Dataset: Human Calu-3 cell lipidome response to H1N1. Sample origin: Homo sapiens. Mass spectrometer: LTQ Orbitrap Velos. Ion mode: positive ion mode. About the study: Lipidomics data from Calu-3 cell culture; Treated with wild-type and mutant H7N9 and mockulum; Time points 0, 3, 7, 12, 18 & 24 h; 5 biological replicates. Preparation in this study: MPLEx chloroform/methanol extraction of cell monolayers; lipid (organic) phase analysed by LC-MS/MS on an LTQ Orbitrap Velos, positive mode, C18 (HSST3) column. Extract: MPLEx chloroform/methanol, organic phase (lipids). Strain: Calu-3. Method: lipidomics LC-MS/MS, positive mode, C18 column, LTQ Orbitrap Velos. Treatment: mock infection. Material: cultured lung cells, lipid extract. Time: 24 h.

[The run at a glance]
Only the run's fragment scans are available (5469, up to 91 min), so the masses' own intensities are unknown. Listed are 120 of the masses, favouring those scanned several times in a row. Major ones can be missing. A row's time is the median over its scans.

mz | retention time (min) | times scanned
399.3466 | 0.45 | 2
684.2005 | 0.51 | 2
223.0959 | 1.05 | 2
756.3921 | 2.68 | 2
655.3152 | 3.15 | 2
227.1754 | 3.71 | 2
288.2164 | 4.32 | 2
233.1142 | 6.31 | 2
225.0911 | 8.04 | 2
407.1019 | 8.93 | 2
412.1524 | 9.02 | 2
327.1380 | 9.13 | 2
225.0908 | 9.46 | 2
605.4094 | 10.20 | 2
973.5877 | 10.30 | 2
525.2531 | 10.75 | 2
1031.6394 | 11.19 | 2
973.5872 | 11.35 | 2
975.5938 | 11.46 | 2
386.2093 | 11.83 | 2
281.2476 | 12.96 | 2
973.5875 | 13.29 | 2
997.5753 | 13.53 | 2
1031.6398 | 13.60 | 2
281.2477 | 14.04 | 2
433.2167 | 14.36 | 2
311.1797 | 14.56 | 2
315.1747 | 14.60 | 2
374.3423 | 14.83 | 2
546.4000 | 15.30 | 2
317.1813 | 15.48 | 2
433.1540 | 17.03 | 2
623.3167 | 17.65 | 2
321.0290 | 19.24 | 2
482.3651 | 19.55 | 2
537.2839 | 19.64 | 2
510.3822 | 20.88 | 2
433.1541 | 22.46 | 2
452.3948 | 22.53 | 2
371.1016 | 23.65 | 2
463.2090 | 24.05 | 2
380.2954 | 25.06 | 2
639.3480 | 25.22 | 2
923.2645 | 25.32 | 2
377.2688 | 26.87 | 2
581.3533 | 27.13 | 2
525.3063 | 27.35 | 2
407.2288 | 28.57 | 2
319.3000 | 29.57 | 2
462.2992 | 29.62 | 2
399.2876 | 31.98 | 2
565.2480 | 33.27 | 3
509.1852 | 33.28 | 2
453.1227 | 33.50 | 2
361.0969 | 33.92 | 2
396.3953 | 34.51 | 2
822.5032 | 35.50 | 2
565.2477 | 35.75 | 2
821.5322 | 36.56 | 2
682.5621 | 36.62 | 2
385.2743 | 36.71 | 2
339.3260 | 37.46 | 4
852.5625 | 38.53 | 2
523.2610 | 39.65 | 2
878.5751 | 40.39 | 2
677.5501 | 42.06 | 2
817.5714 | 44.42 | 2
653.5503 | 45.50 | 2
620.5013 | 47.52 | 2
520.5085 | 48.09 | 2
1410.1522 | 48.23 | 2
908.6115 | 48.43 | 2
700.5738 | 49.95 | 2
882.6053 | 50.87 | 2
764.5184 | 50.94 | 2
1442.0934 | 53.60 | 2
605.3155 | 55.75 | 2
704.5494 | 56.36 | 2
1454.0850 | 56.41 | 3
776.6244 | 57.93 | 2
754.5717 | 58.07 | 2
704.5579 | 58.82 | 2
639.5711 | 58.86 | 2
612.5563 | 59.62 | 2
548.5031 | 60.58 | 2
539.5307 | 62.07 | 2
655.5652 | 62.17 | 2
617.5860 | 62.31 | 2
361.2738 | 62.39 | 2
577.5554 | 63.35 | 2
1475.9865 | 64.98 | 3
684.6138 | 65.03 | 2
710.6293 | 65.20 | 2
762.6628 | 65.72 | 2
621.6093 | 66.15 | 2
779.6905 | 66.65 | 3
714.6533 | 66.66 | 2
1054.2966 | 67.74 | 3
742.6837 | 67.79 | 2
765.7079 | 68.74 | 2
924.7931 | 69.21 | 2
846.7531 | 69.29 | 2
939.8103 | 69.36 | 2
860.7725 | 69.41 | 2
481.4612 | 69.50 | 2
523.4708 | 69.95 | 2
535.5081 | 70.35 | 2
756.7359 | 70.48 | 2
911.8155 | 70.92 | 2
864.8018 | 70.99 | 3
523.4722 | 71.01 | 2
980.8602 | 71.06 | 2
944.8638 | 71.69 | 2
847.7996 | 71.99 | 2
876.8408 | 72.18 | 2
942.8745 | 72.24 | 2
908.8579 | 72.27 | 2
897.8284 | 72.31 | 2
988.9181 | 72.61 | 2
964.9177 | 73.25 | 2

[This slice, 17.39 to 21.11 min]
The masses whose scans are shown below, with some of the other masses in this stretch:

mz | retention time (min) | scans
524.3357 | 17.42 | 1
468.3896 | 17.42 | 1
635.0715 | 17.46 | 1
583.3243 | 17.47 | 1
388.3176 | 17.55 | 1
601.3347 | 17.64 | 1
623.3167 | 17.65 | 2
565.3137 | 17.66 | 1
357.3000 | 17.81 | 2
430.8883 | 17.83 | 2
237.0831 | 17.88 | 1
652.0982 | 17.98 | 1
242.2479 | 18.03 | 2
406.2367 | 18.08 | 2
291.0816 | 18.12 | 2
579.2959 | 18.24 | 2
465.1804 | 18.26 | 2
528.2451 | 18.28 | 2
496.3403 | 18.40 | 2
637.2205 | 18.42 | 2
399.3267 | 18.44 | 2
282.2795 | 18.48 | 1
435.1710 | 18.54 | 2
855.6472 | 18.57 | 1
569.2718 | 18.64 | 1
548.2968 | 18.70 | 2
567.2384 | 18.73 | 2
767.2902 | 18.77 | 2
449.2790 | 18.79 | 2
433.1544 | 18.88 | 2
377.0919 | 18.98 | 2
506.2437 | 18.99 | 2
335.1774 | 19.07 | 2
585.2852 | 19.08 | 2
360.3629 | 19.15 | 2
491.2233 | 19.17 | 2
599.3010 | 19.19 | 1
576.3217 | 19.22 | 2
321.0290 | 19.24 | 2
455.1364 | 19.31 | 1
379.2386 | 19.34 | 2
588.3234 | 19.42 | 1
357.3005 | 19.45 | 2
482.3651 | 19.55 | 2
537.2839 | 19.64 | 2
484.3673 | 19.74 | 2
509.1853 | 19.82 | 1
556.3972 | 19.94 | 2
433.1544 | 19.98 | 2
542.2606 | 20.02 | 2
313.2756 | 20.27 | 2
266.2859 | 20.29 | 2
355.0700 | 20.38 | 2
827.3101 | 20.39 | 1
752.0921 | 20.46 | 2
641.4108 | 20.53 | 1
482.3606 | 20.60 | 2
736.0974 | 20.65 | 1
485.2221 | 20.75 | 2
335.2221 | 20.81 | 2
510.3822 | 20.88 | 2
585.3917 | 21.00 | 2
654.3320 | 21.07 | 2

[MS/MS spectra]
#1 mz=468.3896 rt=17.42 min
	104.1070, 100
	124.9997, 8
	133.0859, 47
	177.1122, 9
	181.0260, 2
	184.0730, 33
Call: By mass alone: 133.0859 C6H13O3+, 104.1070 C5H14NO+. Possible markers: 133.0859 (polyethylene glycol unit), 104.1070 (choline).

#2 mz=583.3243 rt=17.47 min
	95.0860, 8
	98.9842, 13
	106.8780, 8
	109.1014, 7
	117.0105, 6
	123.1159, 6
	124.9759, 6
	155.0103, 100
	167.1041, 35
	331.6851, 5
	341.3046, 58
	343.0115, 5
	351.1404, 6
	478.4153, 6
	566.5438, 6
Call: Probably LPI 18:0, C27H53O12P, as [M+H-H2O]+. Confidence 0.71.
Fragment ions:
  95.0860 C7H11+
  98.9842 H4O4P+
  109.1014 C8H13+
  123.1159 C9H15+
  155.0103 C3H8O5P+
  341.3046 C21H41O3+
  351.1404 C11H28O10P+

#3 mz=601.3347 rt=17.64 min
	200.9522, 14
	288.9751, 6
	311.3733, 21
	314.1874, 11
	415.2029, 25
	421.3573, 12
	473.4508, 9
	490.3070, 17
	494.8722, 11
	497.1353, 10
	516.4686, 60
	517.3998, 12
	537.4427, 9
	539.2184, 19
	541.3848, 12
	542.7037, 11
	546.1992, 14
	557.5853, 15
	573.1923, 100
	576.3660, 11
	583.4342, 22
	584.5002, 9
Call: Composition C27H54O12P+; not identified further. Another ion of the same compound would help confirm this.

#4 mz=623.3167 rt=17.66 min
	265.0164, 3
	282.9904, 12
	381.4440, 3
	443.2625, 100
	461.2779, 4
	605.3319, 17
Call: A weak lead: LPI 18:0, C27H53O12P, [M+Na]+. A better scan would help confirm this. Confidence 0.69.

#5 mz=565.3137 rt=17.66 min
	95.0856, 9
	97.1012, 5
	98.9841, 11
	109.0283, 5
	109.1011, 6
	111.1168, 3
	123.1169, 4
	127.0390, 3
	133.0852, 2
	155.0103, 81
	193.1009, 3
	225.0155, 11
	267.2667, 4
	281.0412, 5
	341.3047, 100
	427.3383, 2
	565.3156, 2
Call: Tentative composition C27H50O10P+. Confidence 0.89. Likely class: Glycerophospholipids.
Fragment ions:
  95.0856 C7H11+
  97.1012 C7H13+
  98.9841 H4O4P+
  109.0283 C6H5O2+
  109.1011 C8H13+
  123.1169 C9H15+
  155.0103 C3H8O5P+
  225.0155 C6H10O7P+
  281.0412 C9H14O8P+
  341.3047 C21H41O3+
  565.3156 precursor

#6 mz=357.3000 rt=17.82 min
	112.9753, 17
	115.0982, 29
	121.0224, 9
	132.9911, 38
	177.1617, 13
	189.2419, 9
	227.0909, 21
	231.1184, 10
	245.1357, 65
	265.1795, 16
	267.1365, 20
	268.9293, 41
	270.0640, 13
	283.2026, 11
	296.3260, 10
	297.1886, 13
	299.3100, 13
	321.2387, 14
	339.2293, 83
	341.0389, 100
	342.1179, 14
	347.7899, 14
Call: Composition C21H41O4+; not identified further. A better scan would help confirm this. Much of the strong signal is not assigned to this ion.

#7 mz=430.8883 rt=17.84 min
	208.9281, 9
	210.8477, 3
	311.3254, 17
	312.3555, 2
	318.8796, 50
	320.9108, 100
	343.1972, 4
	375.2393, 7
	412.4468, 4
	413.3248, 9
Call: Reads as inorganic or metal-containing ion. A better scan would help confirm this. Confidence 0.78.

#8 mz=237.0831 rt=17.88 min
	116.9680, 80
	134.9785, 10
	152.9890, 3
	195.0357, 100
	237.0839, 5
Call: Reads as inorganic or metal-containing ion. Confidence 0.93.

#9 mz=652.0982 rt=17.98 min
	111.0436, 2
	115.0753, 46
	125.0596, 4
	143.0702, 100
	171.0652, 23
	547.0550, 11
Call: By mass alone: 143.0702 C7H11O3+, 115.0753 C6H11O2+.

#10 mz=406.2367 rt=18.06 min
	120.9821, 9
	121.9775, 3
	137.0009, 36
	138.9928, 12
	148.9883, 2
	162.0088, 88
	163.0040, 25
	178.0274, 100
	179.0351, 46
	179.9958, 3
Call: Formula candidates: C18H36N3O5S+, score 0.35.

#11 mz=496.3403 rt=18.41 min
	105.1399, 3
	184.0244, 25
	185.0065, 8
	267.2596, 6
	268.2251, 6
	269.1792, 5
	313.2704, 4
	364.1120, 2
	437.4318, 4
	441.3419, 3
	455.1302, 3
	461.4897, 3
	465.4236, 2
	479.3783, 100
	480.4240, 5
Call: Composition C24H51NO7P+; not identified further. A better scan would help confirm this. Much of the strong signal is not assigned to this ion.

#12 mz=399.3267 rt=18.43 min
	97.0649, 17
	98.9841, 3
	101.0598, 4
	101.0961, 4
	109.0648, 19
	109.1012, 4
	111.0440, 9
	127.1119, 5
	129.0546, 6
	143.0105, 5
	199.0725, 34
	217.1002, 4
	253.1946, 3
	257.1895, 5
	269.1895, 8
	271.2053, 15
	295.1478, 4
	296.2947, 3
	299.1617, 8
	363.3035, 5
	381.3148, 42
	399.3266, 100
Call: Ion C27H43O2+, likely [M+H]+ of C27H42O2; structure open. Confidence 0.84.
Fragment ions:
  97.0649 C6H9O+
  101.0598 C5H9O2+
  101.0961 C6H13O+
  109.0648 C7H9O+
  109.1012 C8H13+
  111.0440 C6H7O2+
  127.1119 C8H15O+
  253.1946 C19H25+
  257.1895 C18H25O+
  269.1895 C19H25O+
  271.2053 C19H27O+
  363.3035 C27H39+
  381.3148 C27H41O+
  399.3266 precursor

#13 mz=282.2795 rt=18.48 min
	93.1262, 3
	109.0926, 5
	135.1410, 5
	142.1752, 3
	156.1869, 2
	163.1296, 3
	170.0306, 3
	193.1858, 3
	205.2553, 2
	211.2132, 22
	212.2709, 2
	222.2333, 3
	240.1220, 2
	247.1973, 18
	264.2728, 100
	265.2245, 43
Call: Tentative composition C18H36NO+.

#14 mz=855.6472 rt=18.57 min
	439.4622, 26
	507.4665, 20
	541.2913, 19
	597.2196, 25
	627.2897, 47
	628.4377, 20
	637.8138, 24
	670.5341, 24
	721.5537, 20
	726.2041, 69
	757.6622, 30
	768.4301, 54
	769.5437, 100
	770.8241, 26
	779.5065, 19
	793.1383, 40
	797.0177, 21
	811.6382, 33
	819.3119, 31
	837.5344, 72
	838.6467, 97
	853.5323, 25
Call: Tentative composition C54H88NaO6+.

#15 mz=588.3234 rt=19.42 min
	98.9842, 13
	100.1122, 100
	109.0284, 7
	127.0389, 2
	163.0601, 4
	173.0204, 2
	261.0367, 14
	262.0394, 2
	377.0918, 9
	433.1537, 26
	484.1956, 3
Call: By mass alone: 109.0284 C6H5O2+, 100.1122 C6H14N+.

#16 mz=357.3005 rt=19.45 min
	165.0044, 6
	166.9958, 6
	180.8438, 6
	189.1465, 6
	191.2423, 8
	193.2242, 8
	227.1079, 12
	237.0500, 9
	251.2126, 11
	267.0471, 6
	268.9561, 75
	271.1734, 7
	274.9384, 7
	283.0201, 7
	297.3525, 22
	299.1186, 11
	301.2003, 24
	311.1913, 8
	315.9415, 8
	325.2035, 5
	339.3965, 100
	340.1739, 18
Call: Tentative composition C21H41O4+. A better scan would help confirm this.

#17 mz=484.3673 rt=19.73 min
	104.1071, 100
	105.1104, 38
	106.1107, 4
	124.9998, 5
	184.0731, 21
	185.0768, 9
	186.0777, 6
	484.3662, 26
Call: Tentative composition C24H53NO6P+. What was isolated is the M+2 isotope of that ion. Confidence 0.53.

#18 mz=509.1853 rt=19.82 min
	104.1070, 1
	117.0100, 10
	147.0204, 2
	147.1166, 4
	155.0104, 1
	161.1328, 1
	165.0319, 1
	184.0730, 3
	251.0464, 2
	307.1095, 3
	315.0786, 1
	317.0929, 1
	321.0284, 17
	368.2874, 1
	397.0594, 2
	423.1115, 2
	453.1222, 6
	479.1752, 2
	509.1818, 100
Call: Losses from the precursor: CH2O to 479.1752, C4H8 to 453.1222. By mass alone: 147.1166 C11H15+, 104.1070 C5H14NO+.

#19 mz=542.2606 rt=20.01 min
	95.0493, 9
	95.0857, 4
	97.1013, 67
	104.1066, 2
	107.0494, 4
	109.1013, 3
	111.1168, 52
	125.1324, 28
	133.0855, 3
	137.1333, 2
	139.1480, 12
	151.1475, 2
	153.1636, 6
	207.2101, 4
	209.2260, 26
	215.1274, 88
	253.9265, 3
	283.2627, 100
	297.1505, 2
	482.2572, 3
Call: Formula candidates: C26H40NO11+, score 0.75; C27H44NO6S2+, score 0.13. Top candidate: [M+NH4]+ of C26H36O11. Under C26H40NO11+: assigned ions: 283.2627 C18H35O2+, 215.1274 C11H19O4+, 209.2260 C15H29+, 153.1636 C11H21+, 139.1480 C10H19+, 125.1324 C9H17+, 111.1168 C8H15+, 107.0494 C7H7O+, 97.1013 C7H13+, 95.0857 C7H11+, 95.0493 C6H7O+.

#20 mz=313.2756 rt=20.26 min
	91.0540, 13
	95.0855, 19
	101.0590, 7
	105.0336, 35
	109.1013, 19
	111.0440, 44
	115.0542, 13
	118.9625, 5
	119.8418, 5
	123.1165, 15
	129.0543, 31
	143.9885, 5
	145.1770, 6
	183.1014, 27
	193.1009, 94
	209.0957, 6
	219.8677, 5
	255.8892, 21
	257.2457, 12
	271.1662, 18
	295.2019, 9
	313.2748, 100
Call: By mass alone: 111.0440 C6H7O2+, 109.1013 C8H13+, 95.0855 C7H11+, 91.0540 C7H7+.

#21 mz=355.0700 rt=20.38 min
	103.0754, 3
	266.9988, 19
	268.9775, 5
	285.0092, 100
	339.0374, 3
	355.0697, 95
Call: Reads as siloxane background ion. Confidence 0.95.

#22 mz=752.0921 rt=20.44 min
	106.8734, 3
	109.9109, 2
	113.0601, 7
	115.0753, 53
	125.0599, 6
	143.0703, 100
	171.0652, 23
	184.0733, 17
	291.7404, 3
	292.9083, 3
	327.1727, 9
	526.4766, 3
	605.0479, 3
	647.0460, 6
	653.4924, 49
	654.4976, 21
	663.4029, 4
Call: By mass alone: 143.0703 C7H11O3+, 125.0599 C7H9O2+, 115.0753 C6H11O2+, 113.0601 C6H9O2+.

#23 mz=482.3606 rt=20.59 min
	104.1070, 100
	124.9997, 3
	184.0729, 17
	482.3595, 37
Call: Probably LPC O-16:0, C24H52NO6P, as [M+H]+. Confidence 0.84.
Fragment ions:
  104.1070 C5H14NO+
  184.0729 C5H15NO4P+
  482.3595 precursor

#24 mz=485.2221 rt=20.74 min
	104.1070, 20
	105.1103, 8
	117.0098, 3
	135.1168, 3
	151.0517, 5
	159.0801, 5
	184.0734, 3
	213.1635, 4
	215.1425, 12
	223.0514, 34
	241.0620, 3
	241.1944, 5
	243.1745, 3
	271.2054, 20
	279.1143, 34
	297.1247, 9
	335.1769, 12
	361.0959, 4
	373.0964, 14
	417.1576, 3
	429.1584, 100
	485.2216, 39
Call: Losses from the precursor: C4H8 to 429.1584. By mass alone: 104.1070 C5H14NO+. Possible markers: 104.1070 (choline).

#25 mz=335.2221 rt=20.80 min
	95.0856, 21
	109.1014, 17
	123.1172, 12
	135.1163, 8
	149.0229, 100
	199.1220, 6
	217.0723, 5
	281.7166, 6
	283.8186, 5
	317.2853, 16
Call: Tentative composition C20H31O4+. Confidence 0.68.
Fragment ions:
  95.0856 C7H11+
  109.1014 C8H13+
  123.1172 C9H15+
  135.1163 C10H15+
  149.0229 C8H5O3+

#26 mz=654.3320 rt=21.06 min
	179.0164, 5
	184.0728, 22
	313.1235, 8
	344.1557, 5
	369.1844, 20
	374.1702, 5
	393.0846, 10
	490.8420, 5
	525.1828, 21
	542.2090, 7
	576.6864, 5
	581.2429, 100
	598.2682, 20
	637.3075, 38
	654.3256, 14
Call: Tentative composition C33H54NO8P2+. Confidence 0.58.
Fragment ions:
  184.0728 C5H15NO4P+
  313.1235 C22H17O2+
  393.0846 C15H23O8P2+
  542.2090 C25H38NO8P2+
  581.2429 C29H43O8P2+
  598.2682 C29H46NO8P2+
  637.3075 C33H51O8P2+
  654.3256 precursor

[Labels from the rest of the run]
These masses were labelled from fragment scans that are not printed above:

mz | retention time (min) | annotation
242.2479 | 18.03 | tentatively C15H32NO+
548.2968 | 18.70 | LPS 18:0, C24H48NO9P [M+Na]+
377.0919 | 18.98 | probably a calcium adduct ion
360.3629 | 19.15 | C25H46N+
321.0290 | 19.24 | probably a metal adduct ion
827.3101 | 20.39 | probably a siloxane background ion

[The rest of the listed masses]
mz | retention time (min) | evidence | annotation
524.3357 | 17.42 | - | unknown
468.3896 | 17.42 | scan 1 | unknown
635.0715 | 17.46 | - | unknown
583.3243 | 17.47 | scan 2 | likely LPI 18:0, C27H53O12P [M+H-H2O]+
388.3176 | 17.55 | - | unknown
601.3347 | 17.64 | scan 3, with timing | probably [M+H]+ of the molecule that gives 623.3167 (tentatively LPI 18:0)
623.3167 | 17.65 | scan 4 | tentatively LPI 18:0, C27H53O12P [M+Na]+
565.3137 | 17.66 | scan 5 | tentatively C27H50O10P+
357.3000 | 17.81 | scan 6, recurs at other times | probably C21H41O4+ (the spectrum may be mixed) (perhaps background, or a peak's tail)
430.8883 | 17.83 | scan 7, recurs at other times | probably an inorganic or metal-containing ion (perhaps background, or a peak's tail)
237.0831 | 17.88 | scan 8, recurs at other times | probably an inorganic or metal-containing ion (perhaps background, or a peak's tail)
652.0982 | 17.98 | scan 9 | unknown
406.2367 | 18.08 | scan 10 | unknown
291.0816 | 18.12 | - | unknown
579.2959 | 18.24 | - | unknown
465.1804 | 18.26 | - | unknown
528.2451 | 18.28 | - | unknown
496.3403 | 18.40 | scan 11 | probably C24H51NO7P+ (the spectrum may be mixed)
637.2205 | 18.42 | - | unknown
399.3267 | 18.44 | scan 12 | probably C27H42O2 [M+H]+
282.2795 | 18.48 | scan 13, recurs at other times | tentatively C18H36NO+ (perhaps background, or a peak's tail)
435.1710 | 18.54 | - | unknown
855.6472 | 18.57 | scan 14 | tentatively C54H88NaO6+
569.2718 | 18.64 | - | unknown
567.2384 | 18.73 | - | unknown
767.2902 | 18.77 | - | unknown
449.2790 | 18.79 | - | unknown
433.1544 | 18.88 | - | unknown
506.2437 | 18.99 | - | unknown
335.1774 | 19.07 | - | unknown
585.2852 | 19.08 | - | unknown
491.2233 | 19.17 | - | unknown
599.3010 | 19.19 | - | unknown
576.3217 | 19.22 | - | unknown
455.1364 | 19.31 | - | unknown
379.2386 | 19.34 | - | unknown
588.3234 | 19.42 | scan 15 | unknown
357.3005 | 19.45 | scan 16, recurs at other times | tentatively C21H41O4+ (perhaps background, or a peak's tail)
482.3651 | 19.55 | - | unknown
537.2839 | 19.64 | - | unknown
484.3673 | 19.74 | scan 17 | perhaps an isotope peak of C24H53NO6P+
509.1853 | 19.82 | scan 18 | unknown
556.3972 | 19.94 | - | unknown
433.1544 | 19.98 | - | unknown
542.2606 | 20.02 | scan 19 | unknown
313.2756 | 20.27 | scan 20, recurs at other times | unknown (perhaps background, or a peak's tail)
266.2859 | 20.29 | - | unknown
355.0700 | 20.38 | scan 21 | probably a siloxane background ion
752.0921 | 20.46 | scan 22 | unknown
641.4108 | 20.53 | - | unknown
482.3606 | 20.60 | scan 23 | likely LPC O-16:0, C24H52NO6P [M+H]+
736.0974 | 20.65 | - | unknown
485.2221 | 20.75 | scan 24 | unknown
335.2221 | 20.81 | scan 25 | tentatively C20H31O4+
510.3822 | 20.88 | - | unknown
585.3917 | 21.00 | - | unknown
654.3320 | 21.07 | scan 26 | tentatively C33H54NO8P2+

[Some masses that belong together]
- At 17.65 min, 2 masses probably come from one molecule, tentatively LPI 18:0 (C27H53O12P): 623.3167 [M+Na]+ and 601.3347 [M+H]+.